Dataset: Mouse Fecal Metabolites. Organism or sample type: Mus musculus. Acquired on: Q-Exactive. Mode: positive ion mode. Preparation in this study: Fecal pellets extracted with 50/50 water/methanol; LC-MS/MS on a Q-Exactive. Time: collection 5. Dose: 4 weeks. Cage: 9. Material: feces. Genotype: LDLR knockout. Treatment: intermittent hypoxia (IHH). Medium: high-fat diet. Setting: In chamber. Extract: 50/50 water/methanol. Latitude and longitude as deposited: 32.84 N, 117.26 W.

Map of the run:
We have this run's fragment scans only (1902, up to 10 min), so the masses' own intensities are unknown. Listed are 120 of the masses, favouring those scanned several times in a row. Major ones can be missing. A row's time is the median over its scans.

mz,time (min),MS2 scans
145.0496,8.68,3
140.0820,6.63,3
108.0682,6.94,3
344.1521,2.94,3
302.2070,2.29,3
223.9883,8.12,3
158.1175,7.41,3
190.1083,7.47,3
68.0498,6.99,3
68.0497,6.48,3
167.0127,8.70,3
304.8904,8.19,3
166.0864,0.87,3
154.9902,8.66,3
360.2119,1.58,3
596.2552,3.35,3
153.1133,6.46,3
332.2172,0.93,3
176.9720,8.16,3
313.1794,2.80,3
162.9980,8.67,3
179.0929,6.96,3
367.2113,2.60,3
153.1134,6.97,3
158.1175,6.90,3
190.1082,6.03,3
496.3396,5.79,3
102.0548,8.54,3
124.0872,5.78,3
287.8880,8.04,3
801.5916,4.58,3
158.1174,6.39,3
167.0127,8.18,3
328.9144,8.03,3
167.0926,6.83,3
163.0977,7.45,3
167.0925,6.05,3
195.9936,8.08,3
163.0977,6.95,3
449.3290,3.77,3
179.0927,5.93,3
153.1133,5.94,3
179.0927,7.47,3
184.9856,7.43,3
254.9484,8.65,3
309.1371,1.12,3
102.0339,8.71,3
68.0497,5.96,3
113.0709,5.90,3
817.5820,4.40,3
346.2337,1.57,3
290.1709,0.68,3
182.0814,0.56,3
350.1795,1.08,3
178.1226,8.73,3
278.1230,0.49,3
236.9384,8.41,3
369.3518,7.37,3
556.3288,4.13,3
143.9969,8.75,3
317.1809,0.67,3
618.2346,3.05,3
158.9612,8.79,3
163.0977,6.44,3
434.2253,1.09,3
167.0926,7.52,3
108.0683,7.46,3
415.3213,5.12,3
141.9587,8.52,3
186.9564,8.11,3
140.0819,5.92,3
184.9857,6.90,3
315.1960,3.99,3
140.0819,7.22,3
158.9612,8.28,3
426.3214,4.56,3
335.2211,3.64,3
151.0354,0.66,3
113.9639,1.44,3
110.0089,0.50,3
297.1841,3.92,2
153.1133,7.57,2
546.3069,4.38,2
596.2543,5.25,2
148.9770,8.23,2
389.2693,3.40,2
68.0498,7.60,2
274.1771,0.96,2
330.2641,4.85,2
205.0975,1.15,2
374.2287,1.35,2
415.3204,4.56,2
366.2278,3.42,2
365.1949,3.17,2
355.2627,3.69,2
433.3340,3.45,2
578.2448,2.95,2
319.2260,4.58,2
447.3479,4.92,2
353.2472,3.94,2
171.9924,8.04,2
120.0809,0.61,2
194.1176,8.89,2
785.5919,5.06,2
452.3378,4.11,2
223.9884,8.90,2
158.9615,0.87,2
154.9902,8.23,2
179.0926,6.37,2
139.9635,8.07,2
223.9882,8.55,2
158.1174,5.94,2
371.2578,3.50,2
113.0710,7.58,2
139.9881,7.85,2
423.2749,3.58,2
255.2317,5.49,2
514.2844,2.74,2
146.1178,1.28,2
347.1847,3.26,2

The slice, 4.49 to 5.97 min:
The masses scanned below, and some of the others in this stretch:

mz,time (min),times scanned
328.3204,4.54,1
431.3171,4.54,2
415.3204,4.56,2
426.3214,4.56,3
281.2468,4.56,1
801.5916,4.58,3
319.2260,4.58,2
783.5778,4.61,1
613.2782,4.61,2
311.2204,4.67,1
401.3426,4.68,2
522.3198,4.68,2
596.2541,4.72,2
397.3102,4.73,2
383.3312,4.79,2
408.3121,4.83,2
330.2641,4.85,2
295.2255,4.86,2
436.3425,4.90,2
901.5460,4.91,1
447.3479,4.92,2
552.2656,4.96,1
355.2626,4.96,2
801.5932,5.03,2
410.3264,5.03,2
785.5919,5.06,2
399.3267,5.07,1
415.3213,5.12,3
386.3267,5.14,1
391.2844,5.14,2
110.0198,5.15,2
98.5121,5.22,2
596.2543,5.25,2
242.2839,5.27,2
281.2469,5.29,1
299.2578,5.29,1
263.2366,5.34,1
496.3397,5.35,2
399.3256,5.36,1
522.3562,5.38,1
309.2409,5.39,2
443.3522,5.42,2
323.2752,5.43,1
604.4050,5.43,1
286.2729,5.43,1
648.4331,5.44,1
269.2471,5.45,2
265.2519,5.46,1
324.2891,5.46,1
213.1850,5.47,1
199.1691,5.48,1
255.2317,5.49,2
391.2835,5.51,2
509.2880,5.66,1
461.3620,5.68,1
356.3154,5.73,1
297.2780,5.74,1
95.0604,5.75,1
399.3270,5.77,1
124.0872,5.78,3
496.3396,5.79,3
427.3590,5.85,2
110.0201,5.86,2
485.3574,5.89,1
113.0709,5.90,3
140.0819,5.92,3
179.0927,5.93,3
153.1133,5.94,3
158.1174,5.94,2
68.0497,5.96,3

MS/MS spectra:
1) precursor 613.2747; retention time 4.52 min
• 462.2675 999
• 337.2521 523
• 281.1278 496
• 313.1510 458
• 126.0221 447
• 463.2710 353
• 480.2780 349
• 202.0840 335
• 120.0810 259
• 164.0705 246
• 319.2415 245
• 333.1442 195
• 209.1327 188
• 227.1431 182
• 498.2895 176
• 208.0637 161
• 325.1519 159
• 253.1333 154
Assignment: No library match. Formula: undetermined. Low-mass fragments fit 120.0810 C8H10N+. Often a marker: 120.0810 (phenylalanine immonium); isomers are possible.

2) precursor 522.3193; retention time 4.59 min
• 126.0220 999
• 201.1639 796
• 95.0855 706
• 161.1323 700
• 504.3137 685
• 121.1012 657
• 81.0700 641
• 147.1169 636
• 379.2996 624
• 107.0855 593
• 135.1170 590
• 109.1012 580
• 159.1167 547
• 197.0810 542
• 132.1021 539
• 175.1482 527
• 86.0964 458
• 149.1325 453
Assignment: Best ion formula, uncertain: C29H48NO5S+. (p = 0.76).
Peak assignments: m/z 81.0700 C6H9+; m/z 86.0964 C5H12N+; m/z 95.0855 C7H11+; m/z 107.0855 C8H11+; m/z 109.1012 C8H13+; m/z 126.0220 C2H8NO3S+; m/z 132.1021 C6H14NO2+; m/z 135.1170 C10H15+; m/z 147.1169 C11H15+; m/z 149.1325 C11H17+; m/z 159.1167 C12H15+; m/z 161.1323 C12H17+; m/z 175.1482 C13H19+; m/z 197.0810 C10H13O4+; m/z 201.1639 C15H21+; m/z 379.2996 C27H39O+; m/z 504.3137 C29H46NO4S+ (loss of H2O)

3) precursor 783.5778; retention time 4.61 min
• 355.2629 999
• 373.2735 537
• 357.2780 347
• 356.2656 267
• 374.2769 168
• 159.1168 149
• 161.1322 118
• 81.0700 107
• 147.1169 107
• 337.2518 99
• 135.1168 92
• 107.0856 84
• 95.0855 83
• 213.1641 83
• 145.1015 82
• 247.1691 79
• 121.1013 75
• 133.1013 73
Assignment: Best ion formula, uncertain: C48H79O8+. This scan alone may not settle the call. (p = 0.59).
Ranked candidates for C48H78O8 [M+H]+: 0.18 CC(CCC(=O)O)C1CCC2C3C(O)CC4CC(OC(=O)CCC(C)C5CCC6C7C(O)CC8CC(O)CCC8(C)C7CC(O)C56C)CCC4(C)C3CCC12C; 0.05 CC(CCC(=O)OC1CCC2(C)C(C1)CC(O)C1C2CC(O)C2(C)C(C(C)CCC(=O)O)CCC12)C1CCC2C3CCC4CC(O)CCC4(C)C3CC(O)C12C; 0.05 CC(CCC(=O)OC1CCC2(C)C(C1)CC(O)C1C2CC(O)C2(C)C(C(C)CCC(=O)O)CCC12)C1CCC2C3C(O)CC4CC(O)CCC4(C)C3CCC12C; 0.72 not listed
Peak assignments: m/z 81.0700 C6H9+; m/z 95.0855 C7H11+; m/z 107.0856 C8H11+; m/z 135.1168 C10H15+; m/z 145.1015 C11H13+; m/z 147.1169 C11H15+; m/z 159.1168 C12H15+; m/z 161.1322 C12H17+; m/z 213.1641 C16H21+; m/z 247.1691 C16H23O2+; m/z 337.2518 C24H33O+; m/z 355.2629 C24H35O2+; m/z 357.2780 C24H37O2+; m/z 373.2735 C24H37O3+

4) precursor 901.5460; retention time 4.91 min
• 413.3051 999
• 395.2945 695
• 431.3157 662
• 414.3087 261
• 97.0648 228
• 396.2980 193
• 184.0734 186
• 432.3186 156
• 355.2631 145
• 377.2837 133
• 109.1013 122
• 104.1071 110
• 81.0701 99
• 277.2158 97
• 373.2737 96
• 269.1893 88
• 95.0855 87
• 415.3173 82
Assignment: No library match. Formula: undetermined. Low-mass fragments fit 109.1013 C8H13+, 104.1071 C5H14NO+, 95.0855 C7H11+, 81.0701 C6H9+.

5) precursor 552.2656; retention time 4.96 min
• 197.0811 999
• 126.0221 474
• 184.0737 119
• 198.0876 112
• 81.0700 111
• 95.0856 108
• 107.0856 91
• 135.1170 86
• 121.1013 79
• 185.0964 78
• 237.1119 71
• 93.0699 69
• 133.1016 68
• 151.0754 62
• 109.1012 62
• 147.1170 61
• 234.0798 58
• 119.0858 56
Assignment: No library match. Formula: undetermined. Low-mass fragments fit 147.1170 C11H15+, 135.1170 C10H15+, 119.0858 C9H11+, 109.1012 C8H13+, 107.0856 C8H11+, 95.0856 C7H11+, 93.0699 C7H9+, 81.0700 C6H9+.

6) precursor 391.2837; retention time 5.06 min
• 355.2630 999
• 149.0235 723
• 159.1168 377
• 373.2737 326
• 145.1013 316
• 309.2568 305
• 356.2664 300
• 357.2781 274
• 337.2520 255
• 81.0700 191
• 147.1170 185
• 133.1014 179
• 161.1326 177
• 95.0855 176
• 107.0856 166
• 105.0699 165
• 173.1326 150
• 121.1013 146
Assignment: The ion is C24H39O4+. (p = 1.00).
Peak assignments: m/z 81.0700 C6H9+; m/z 95.0855 C7H11+; m/z 105.0699 C8H9+; m/z 107.0856 C8H11+; m/z 145.1013 C11H13+; m/z 147.1170 C11H15+; m/z 149.0235 C8H5O3+; m/z 159.1168 C12H15+; m/z 161.1326 C12H17+; m/z 173.1326 C13H17+; m/z 309.2568 C23H33+; m/z 337.2520 C24H33O+ (loss of 3 H2O); m/z 355.2630 C24H35O2+ (loss of 2 H2O); m/z 373.2737 C24H37O3+ (loss of H2O)

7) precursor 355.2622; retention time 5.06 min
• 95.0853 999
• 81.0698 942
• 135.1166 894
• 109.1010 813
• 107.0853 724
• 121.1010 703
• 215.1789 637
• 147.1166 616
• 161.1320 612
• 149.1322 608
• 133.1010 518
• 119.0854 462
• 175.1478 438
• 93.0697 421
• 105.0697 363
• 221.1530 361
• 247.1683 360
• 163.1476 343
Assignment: The ion is C24H35O2+. Possibly formed in the source. (p = 1.00).
Peak assignments: m/z 81.0698 C6H9+; m/z 93.0697 C7H9+; m/z 95.0853 C7H11+; m/z 105.0697 C8H9+; m/z 107.0853 C8H11+; m/z 109.1010 C8H13+; m/z 119.0854 C9H11+; m/z 135.1166 C10H15+; m/z 147.1166 C11H15+; m/z 149.1322 C11H17+; m/z 161.1320 C12H17+; m/z 163.1476 C12H19+; m/z 175.1478 C13H19+; m/z 215.1789 C16H23+; m/z 221.1530 C14H21O2+; m/z 247.1683 C16H23O2+

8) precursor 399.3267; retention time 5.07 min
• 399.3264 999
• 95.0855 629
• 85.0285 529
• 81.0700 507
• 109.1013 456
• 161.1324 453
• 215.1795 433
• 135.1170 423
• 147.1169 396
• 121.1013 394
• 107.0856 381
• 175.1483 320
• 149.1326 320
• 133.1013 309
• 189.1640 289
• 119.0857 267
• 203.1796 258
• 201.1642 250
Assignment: Best ion formula, uncertain: C27H43O2+. (p = 0.80).
Peak assignments: m/z 81.0700 C6H9+; m/z 85.0285 C4H5O2+; m/z 95.0855 C7H11+; m/z 107.0856 C8H11+; m/z 109.1013 C8H13+; m/z 119.0857 C9H11+; m/z 135.1170 C10H15+; m/z 147.1169 C11H15+; m/z 149.1326 C11H17+; m/z 161.1324 C12H17+; m/z 175.1483 C13H19+; m/z 189.1640 C14H21+; m/z 201.1642 C15H21+; m/z 203.1796 C15H23+; m/z 215.1795 C16H23+; m/z 399.3264 C27H43O2+ precursor

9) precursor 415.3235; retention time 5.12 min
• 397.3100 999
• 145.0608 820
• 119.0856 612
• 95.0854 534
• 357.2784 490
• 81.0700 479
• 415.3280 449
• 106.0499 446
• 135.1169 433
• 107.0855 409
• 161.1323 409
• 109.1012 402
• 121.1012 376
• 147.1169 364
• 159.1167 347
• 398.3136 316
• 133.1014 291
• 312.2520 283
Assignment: The ion is C27H43O3+. (p = 1.00).
Peak assignments: m/z 81.0700 C6H9+; m/z 95.0854 C7H11+; m/z 107.0855 C8H11+; m/z 109.1012 C8H13+; m/z 119.0856 C9H11+; m/z 135.1169 C10H15+; m/z 147.1169 C11H15+; m/z 159.1167 C12H15+; m/z 161.1323 C12H17+; m/z 357.2784 C24H37O2+ (loss of C3H6O); m/z 397.3100 C27H41O2+ (loss of H2O)

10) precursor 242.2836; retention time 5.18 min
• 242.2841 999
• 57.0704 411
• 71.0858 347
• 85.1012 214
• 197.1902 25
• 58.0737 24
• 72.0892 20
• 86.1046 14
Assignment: The ion is C16H36N+. (p = 1.00).
Peak assignments: m/z 57.0704 C4H9+; m/z 71.0858 C5H11+; m/z 85.1012 C6H13+; m/z 242.2841 C16H36N+ precursor

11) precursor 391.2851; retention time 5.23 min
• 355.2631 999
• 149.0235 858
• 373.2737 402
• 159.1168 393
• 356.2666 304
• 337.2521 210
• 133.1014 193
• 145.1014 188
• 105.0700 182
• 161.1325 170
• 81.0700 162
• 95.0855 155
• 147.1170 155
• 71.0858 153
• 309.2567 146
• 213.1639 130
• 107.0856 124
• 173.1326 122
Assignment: The ion is C24H39O4+. (p = 1.00). Likely class: Steroids and steroid derivatives.
Peak assignments: m/z 71.0858 C5H11+; m/z 81.0700 C6H9+; m/z 95.0855 C7H11+; m/z 105.0700 C8H9+; m/z 107.0856 C8H11+; m/z 145.1014 C11H13+; m/z 147.1170 C11H15+; m/z 149.0235 C8H5O3+; m/z 159.1168 C12H15+; m/z 161.1325 C12H17+; m/z 173.1326 C13H17+; m/z 213.1639 C16H21+; m/z 309.2567 C23H33+; m/z 337.2521 C24H33O+ (loss of 3 H2O); m/z 355.2631 C24H35O2+ (loss of 2 H2O); m/z 373.2737 C24H37O3+ (loss of H2O)

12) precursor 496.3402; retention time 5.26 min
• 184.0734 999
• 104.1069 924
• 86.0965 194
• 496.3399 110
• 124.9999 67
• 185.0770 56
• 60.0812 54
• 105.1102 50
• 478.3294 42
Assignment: lysophosphatidylcholine; LPC 16:0; C24H50NO7P; [M+H]+.
Peak assignments: m/z 60.0812 C3H10N+; m/z 86.0965 C5H12N+; m/z 104.1069 C5H14NO+; m/z 124.9999 C2H6O4P+; m/z 184.0734 C5H15NO4P+; m/z 478.3294 C24H49NO6P+ (loss of H2O); m/z 496.3399 C24H51NO7P+ precursor

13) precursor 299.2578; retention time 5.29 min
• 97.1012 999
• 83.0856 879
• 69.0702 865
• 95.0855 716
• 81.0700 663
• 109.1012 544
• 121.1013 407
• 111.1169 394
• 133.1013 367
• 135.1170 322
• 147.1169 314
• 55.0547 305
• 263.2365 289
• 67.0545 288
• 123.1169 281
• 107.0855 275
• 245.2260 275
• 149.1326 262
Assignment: The ion is C18H35O3+. (p = 1.00).
Peak assignments: m/z 55.0547 C4H7+; m/z 67.0545 C5H7+; m/z 69.0702 C5H9+; m/z 81.0700 C6H9+; m/z 83.0856 C6H11+; m/z 95.0855 C7H11+; m/z 97.1012 C7H13+; m/z 107.0855 C8H11+; m/z 109.1012 C8H13+; m/z 111.1169 C8H15+; m/z 123.1169 C9H15+; m/z 135.1170 C10H15+; m/z 147.1169 C11H15+; m/z 149.1326 C11H17+; m/z 245.2260 C18H29+ (loss of 3 H2O); m/z 263.2365 C18H31O+ (loss of 2 H2O)

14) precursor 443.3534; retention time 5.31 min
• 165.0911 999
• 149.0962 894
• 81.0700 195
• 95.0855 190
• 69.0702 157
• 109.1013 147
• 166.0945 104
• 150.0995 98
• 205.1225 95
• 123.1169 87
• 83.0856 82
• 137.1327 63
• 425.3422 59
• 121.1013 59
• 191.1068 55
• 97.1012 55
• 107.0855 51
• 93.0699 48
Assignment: The ion is C29H47O3+. (p = 0.99). Likely class: Prenol lipids.
Peak assignments: m/z 69.0702 C5H9+; m/z 81.0700 C6H9+; m/z 83.0856 C6H11+; m/z 93.0699 C7H9+; m/z 95.0855 C7H11+; m/z 97.1012 C7H13+; m/z 107.0855 C8H11+; m/z 109.1013 C8H13+; m/z 123.1169 C9H15+; m/z 137.1327 C10H17+; m/z 149.0962 C10H13O+; m/z 165.0911 C10H13O2+; m/z 191.1068 C12H15O2+; m/z 205.1225 C13H17O2+; m/z 425.3422 C29H45O2+ (loss of H2O)

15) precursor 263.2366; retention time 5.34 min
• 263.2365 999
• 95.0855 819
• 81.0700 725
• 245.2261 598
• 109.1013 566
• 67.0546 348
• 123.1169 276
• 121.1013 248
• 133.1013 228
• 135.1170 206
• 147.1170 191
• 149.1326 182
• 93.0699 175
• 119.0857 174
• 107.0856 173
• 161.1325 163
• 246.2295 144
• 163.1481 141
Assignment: The ion is C18H31O+. (p = 1.00). Likely class: Fatty Acyls.
Peak assignments: m/z 67.0546 C5H7+; m/z 81.0700 C6H9+; m/z 93.0699 C7H9+; m/z 95.0855 C7H11+; m/z 107.0856 C8H11+; m/z 109.1013 C8H13+; m/z 119.0857 C9H11+; m/z 123.1169 C9H15+; m/z 135.1170 C10H15+; m/z 147.1170 C11H15+; m/z 149.1326 C11H17+; m/z 161.1325 C12H17+; m/z 163.1481 C12H19+; m/z 245.2261 C18H29+ (loss of H2O); m/z 263.2365 C18H31O+ precursor

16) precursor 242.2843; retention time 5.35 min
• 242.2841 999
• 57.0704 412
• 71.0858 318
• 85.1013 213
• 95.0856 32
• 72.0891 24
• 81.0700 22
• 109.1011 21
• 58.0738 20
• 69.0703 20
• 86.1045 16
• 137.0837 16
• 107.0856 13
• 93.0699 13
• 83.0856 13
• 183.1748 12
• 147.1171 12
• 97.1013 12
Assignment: The ion is C16H36N+. (p = 1.00).
Peak assignments: m/z 57.0704 C4H9+; m/z 69.0703 C5H9+; m/z 71.0858 C5H11+; m/z 85.1013 C6H13+; m/z 242.2841 C16H36N+ precursor

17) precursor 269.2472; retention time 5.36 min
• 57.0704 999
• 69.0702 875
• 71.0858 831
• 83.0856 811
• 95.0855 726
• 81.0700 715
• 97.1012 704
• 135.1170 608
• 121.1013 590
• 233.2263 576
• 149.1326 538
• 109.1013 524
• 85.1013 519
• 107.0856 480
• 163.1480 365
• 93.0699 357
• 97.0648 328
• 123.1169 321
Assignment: The ion is C17H33O2+. (p = 1.00).
Ranked candidates for C17H34O3 [M+H-H2O]+: 0.07 methyl 7-hydroxyhexadecanoate, CCCCCCCCCC(O)CCCCCC(=O)OC; 0.07 methyl 10-hydroxyhexadecanoate, CCCCCCC(O)CCCCCCCCC(=O)OC; 0.06 methyl 8-hydroxyhexadecanoate, CCCCCCCCC(O)CCCCCCC(=O)OC; 0.05 methyl 6-hydroxyhexadecanoate, CCCCCCCCCCC(O)CCCCC(=O)OC; 0.03 methyl 9-hydroxyhexadecanoate, CCCCCCCC(O)CCCCCCCC(=O)OC; 0.72 not listed
Peak assignments: m/z 57.0704 C4H9+; m/z 69.0702 C5H9+; m/z 71.0858 C5H11+; m/z 81.0700 C6H9+; m/z 83.0856 C6H11+; m/z 85.1013 C6H13+; m/z 93.0699 C7H9+; m/z 95.0855 C7H11+; m/z 97.0648 C6H9O+; m/z 97.1012 C7H13+; m/z 107.0856 C8H11+; m/z 109.1013 C8H13+; m/z 123.1169 C9H15+; m/z 135.1170 C10H15+; m/z 233.2263 C17H29+ (loss of 2 H2O)

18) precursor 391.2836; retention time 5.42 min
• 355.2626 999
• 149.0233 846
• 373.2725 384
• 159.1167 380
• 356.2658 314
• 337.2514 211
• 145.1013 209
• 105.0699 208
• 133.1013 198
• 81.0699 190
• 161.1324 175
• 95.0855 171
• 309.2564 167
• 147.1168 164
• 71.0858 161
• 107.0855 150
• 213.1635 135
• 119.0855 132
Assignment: The ion is C24H39O4+. (p = 1.00).
Peak assignments: m/z 71.0858 C5H11+; m/z 81.0699 C6H9+; m/z 95.0855 C7H11+; m/z 105.0699 C8H9+; m/z 107.0855 C8H11+; m/z 119.0855 C9H11+; m/z 145.1013 C11H13+; m/z 147.1168 C11H15+; m/z 149.0233 C8H5O3+; m/z 159.1167 C12H15+; m/z 161.1324 C12H17+; m/z 213.1635 C16H21+; m/z 309.2564 C23H33+; m/z 337.2514 C24H33O+ (loss of 3 H2O); m/z 355.2626 C24H35O2+ (loss of 2 H2O); m/z 373.2725 C24H37O3+ (loss of H2O)

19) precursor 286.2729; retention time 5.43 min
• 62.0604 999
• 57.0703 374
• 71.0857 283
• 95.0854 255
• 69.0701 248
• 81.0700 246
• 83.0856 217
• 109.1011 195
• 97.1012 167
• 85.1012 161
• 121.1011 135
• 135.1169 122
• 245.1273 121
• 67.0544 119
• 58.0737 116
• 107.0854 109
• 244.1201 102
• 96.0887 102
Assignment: Level 3: NAE 15:0 | C17H35NO2 | [M+H]+.
Peak assignments: m/z 57.0703 C4H9+; m/z 62.0604 C2H8NO+; m/z 67.0544 C5H7+; m/z 69.0701 C5H9+; m/z 71.0857 C5H11+; m/z 81.0700 C6H9+; m/z 83.0856 C6H11+; m/z 85.1012 C6H13+; m/z 95.0854 C7H11+; m/z 97.1012 C7H13+; m/z 107.0854 C8H11+; m/z 109.1011 C8H13+; m/z 135.1169 C10H15+

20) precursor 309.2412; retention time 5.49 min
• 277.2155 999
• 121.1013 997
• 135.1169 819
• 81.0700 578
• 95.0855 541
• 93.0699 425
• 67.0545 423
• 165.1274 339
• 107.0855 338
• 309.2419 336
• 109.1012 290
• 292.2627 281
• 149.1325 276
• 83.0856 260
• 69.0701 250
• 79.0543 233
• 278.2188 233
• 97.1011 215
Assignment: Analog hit: FA 18:1;O methyl ester | [M+H-H2O]+ | delta +13.9793 | +O -H2. Ion formula C19H33O3+. Likely change: CH2 oxidized to a carbonyl. The link is tentative.
Peak assignments: m/z 67.0545 C5H7+; m/z 69.0701 C5H9+; m/z 79.0543 C6H7+; m/z 81.0700 C6H9+; m/z 83.0856 C6H11+; m/z 93.0699 C7H9+; m/z 95.0855 C7H11+; m/z 97.1011 C7H13+; m/z 107.0855 C8H11+; m/z 109.1012 C8H13+; m/z 135.1169 C10H15+; m/z 149.1325 C11H17+; m/z 165.1274 C11H17O+; m/z 277.2155 C18H29O2+ (loss of CH4O); m/z 309.2419 C19H33O3+ precursor

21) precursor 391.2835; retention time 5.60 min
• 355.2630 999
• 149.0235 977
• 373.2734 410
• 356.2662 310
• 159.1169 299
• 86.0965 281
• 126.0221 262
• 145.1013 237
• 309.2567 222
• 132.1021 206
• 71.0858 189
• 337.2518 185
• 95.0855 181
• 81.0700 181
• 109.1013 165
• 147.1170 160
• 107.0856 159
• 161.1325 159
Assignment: Level 4: C24H39O4+.
Peak assignments: m/z 71.0858 C5H11+; m/z 81.0700 C6H9+; m/z 95.0855 C7H11+; m/z 107.0856 C8H11+; m/z 109.1013 C8H13+; m/z 145.1013 C11H13+; m/z 147.1170 C11H15+; m/z 149.0235 C8H5O3+; m/z 159.1169 C12H15+; m/z 161.1325 C12H17+; m/z 309.2567 C23H33+; m/z 337.2518 C24H33O+ (loss of 3 H2O); m/z 355.2630 C24H35O2+ (loss of 2 H2O); m/z 373.2734 C24H37O3+ (loss of H2O)

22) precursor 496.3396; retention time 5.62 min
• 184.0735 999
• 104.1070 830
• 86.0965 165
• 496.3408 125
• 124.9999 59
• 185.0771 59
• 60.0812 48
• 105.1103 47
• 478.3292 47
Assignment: LPC 16:0, C24H50NO7P, [M+H]+; lysophosphatidylcholine by its class-specific fragments.
Peak assignments: m/z 60.0812 C3H10N+; m/z 86.0965 C5H12N+; m/z 104.1070 C5H14NO+; m/z 124.9999 C2H6O4P+; m/z 184.0735 C5H15NO4P+; m/z 478.3292 C24H49NO6P+ (loss of H2O); m/z 496.3408 C24H51NO7P+ precursor

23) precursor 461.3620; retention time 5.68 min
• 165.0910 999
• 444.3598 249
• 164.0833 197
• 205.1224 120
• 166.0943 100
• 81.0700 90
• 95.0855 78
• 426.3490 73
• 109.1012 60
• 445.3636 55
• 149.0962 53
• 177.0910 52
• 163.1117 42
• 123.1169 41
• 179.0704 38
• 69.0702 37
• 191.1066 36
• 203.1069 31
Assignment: The ion is C29H49O4+. (p = 1.00).
Peak assignments: m/z 81.0700 C6H9+; m/z 95.0855 C7H11+; m/z 109.1012 C8H13+; m/z 123.1169 C9H15+; m/z 149.0962 C10H13O+; m/z 163.1117 C11H15O+; m/z 164.0833 C10H12O2+•; m/z 165.0910 C10H13O2+; m/z 177.0910 C11H13O2+; m/z 205.1224 C13H17O2+; m/z 444.3598 C29H48O3+•

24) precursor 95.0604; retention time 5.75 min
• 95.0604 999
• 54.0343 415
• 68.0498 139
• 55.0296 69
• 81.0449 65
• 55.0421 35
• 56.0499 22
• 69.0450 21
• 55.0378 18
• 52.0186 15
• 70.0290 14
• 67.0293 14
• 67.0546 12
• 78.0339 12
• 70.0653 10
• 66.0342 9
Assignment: The ion is C5H7N2+. (p = 0.92).
Peak assignments: m/z 54.0343 C3H4N+ (loss of C2H3N); m/z 55.0296 C2H3N2+ (loss of C3H4); m/z 56.0499 C3H6N+ (loss of C2HN); m/z 68.0498 C4H6N+ (loss of HCN); m/z 69.0450 C3H5N2+ (loss of C2H2); m/z 81.0449 C4H5N2+ (loss of CH2); m/z 95.0604 C5H7N2+ precursor

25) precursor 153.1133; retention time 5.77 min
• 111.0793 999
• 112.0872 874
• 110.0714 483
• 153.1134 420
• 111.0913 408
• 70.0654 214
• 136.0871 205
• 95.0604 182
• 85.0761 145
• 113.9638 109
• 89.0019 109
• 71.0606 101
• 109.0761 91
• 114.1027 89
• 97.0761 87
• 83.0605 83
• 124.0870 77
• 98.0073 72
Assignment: The ion is C7H13N4+. (p = 1.00).
Peak assignments: m/z 70.0654 C4H8N+ (loss of C3H5N3); m/z 71.0606 C3H7N2+ (loss of C4H6N2); m/z 83.0605 C4H7N2+ (loss of C3H6N2); m/z 85.0761 C4H9N2+ (loss of C3H4N2); m/z 95.0604 C5H7N2+ (loss of C2H6N2); m/z 97.0761 C5H9N2+ (loss of C2H4N2); m/z 109.0761 C6H9N2+ (loss of CH4N2); m/z 110.0714 C5H8N3+ (loss of C2H5N); m/z 111.0913 C6H11N2+ (loss of CH2N2); m/z 112.0872 C5H10N3+ (loss of C2H3N); m/z 114.1027 C5H12N3+ (loss of C2HN); m/z 124.0870 C6H10N3+ (loss of CH3N); m/z 136.0871 C7H10N3+ (loss of NH3); m/z 153.1134 C7H13N4+ precursor

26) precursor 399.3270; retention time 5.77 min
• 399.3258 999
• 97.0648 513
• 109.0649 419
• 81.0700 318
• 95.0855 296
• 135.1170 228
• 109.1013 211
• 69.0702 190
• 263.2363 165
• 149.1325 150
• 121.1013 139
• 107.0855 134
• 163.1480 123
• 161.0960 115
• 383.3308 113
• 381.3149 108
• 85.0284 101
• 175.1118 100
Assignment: Ion C27H43O2+, likely [M+H]+ of C27H42O2; structure open. (p = 0.88).
Peak assignments: m/z 69.0702 C5H9+; m/z 81.0700 C6H9+; m/z 85.0284 C4H5O2+; m/z 95.0855 C7H11+; m/z 97.0648 C6H9O+; m/z 107.0855 C8H11+; m/z 109.0649 C7H9O+; m/z 109.1013 C8H13+; m/z 135.1170 C10H15+; m/z 149.1325 C11H17+; m/z 161.0960 C11H13O+; m/z 163.1480 C12H19+; m/z 175.1118 C12H15O+; m/z 263.2363 C18H31O+; m/z 381.3149 C27H41O+ (loss of H2O); m/z 399.3258 C27H43O2+ precursor

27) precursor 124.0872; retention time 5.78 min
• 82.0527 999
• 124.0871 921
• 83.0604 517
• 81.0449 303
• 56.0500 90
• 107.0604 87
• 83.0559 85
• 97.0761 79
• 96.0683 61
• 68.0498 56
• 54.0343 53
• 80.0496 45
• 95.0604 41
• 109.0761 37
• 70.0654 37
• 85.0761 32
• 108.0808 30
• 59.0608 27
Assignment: The ion is C6H10N3+. (p = 1.00).
Peak assignments: m/z 54.0343 C3H4N+ (loss of C3H6N2); m/z 56.0500 C3H6N+ (loss of C3H4N2); m/z 68.0498 C4H6N+ (loss of C2H4N2); m/z 80.0496 C5H6N+ (loss of CH4N2); m/z 81.0449 C4H5N2+ (loss of C2H5N); m/z 83.0604 C4H7N2+ (loss of C2H3N); m/z 95.0604 C5H7N2+ (loss of CH3N); m/z 97.0761 C5H9N2+ (loss of HCN); m/z 107.0604 C6H7N2+ (loss of NH3); m/z 124.0871 C6H10N3+ precursor

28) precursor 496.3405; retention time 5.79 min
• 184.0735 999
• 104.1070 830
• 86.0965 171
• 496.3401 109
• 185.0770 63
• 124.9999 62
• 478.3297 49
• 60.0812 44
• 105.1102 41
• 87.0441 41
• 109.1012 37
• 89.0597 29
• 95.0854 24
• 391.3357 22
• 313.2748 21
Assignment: lysophosphatidylcholine; LPC 16:0; C24H50NO7P; [M+H]+.
Peak assignments: m/z 60.0812 C3H10N+; m/z 86.0965 C5H12N+; m/z 87.0441 C4H7O2+; m/z 104.1070 C5H14NO+; m/z 124.9999 C2H6O4P+; m/z 184.0735 C5H15NO4P+; m/z 478.3297 C24H49NO6P+ (loss of H2O); m/z 496.3401 C24H51NO7P+ precursor

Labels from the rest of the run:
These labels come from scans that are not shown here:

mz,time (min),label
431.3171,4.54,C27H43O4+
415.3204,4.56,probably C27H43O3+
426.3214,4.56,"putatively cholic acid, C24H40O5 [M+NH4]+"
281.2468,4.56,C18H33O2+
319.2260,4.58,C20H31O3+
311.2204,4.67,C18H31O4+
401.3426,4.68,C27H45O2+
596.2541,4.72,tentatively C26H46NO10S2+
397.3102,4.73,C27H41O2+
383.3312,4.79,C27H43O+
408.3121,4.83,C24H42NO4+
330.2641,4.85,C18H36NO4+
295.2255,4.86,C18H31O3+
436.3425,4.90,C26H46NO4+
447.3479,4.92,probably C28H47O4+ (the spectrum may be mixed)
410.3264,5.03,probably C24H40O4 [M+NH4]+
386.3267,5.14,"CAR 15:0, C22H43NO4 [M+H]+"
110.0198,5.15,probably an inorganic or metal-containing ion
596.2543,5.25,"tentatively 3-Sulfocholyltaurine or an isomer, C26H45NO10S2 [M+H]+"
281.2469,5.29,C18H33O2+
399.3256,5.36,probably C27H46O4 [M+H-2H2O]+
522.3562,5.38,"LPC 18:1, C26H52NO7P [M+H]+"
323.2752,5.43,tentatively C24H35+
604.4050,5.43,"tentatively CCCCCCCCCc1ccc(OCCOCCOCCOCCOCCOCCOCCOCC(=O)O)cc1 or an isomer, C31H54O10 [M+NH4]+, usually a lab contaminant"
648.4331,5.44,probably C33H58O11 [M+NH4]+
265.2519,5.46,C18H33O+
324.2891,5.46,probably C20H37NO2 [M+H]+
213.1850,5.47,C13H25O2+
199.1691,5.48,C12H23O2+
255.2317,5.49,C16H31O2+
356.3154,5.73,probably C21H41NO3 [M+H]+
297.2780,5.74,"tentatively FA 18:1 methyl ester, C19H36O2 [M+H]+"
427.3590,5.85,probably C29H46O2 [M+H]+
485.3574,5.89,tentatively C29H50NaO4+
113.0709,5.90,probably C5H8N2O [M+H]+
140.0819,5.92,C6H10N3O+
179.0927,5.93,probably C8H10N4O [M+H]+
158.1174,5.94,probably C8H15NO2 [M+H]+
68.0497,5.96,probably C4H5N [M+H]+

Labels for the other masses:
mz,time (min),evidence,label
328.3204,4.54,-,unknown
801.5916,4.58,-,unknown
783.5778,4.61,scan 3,tentatively C48H79O8+
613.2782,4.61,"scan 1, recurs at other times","unknown (perhaps background, or a peak's tail)"
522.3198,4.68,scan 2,tentatively C29H48NO5S+
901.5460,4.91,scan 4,unknown
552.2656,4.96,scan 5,unknown
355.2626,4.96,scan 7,C24H35O2+
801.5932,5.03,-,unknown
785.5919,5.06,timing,probably [2M+H]+ of the molecule that gives 410.3264 (C24H40O4)
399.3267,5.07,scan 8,tentatively C27H43O2+
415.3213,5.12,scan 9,C27H43O3+
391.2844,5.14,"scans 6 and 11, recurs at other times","C24H39O4+ (perhaps background, or a peak's tail)"
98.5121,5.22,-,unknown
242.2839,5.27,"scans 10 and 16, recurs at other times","C16H36N+ (perhaps background, or a peak's tail)"
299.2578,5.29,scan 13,C18H35O3+
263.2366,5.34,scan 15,C18H31O+
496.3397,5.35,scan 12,"LPC 16:0, C24H50NO7P [M+H]+"
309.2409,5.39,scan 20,C19H33O3+
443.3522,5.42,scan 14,C29H47O3+
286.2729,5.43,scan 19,"NAE 15:0, C17H35NO2 [M+H]+"
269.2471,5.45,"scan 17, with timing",probably [M+H-NH3]+ of the molecule that gives 286.2729 (NAE 15:0)
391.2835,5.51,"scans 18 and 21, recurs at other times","C24H39O4+ (perhaps background, or a peak's tail)"
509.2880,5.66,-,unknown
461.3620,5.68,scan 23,C29H49O4+
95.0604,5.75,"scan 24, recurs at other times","C5H7N2+ (perhaps background, or a peak's tail)"
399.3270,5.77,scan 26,probably C27H42O2 [M+H]+
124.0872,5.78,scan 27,C6H10N3+
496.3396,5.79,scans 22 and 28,"LPC 16:0, C24H50NO7P [M+H]+"
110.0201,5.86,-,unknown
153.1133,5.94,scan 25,C7H13N4+

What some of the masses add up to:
- At 5.03 min, 2 masses probably come from one molecule, C24H40O4: 410.3264 [M+NH4]+ and 785.5919 [2M+H]+.
- At 5.43 min, 2 masses probably come from one molecule, NAE 15:0 (C17H35NO2): 286.2729 [M+H]+ and 269.2471 [M+H-NH3]+.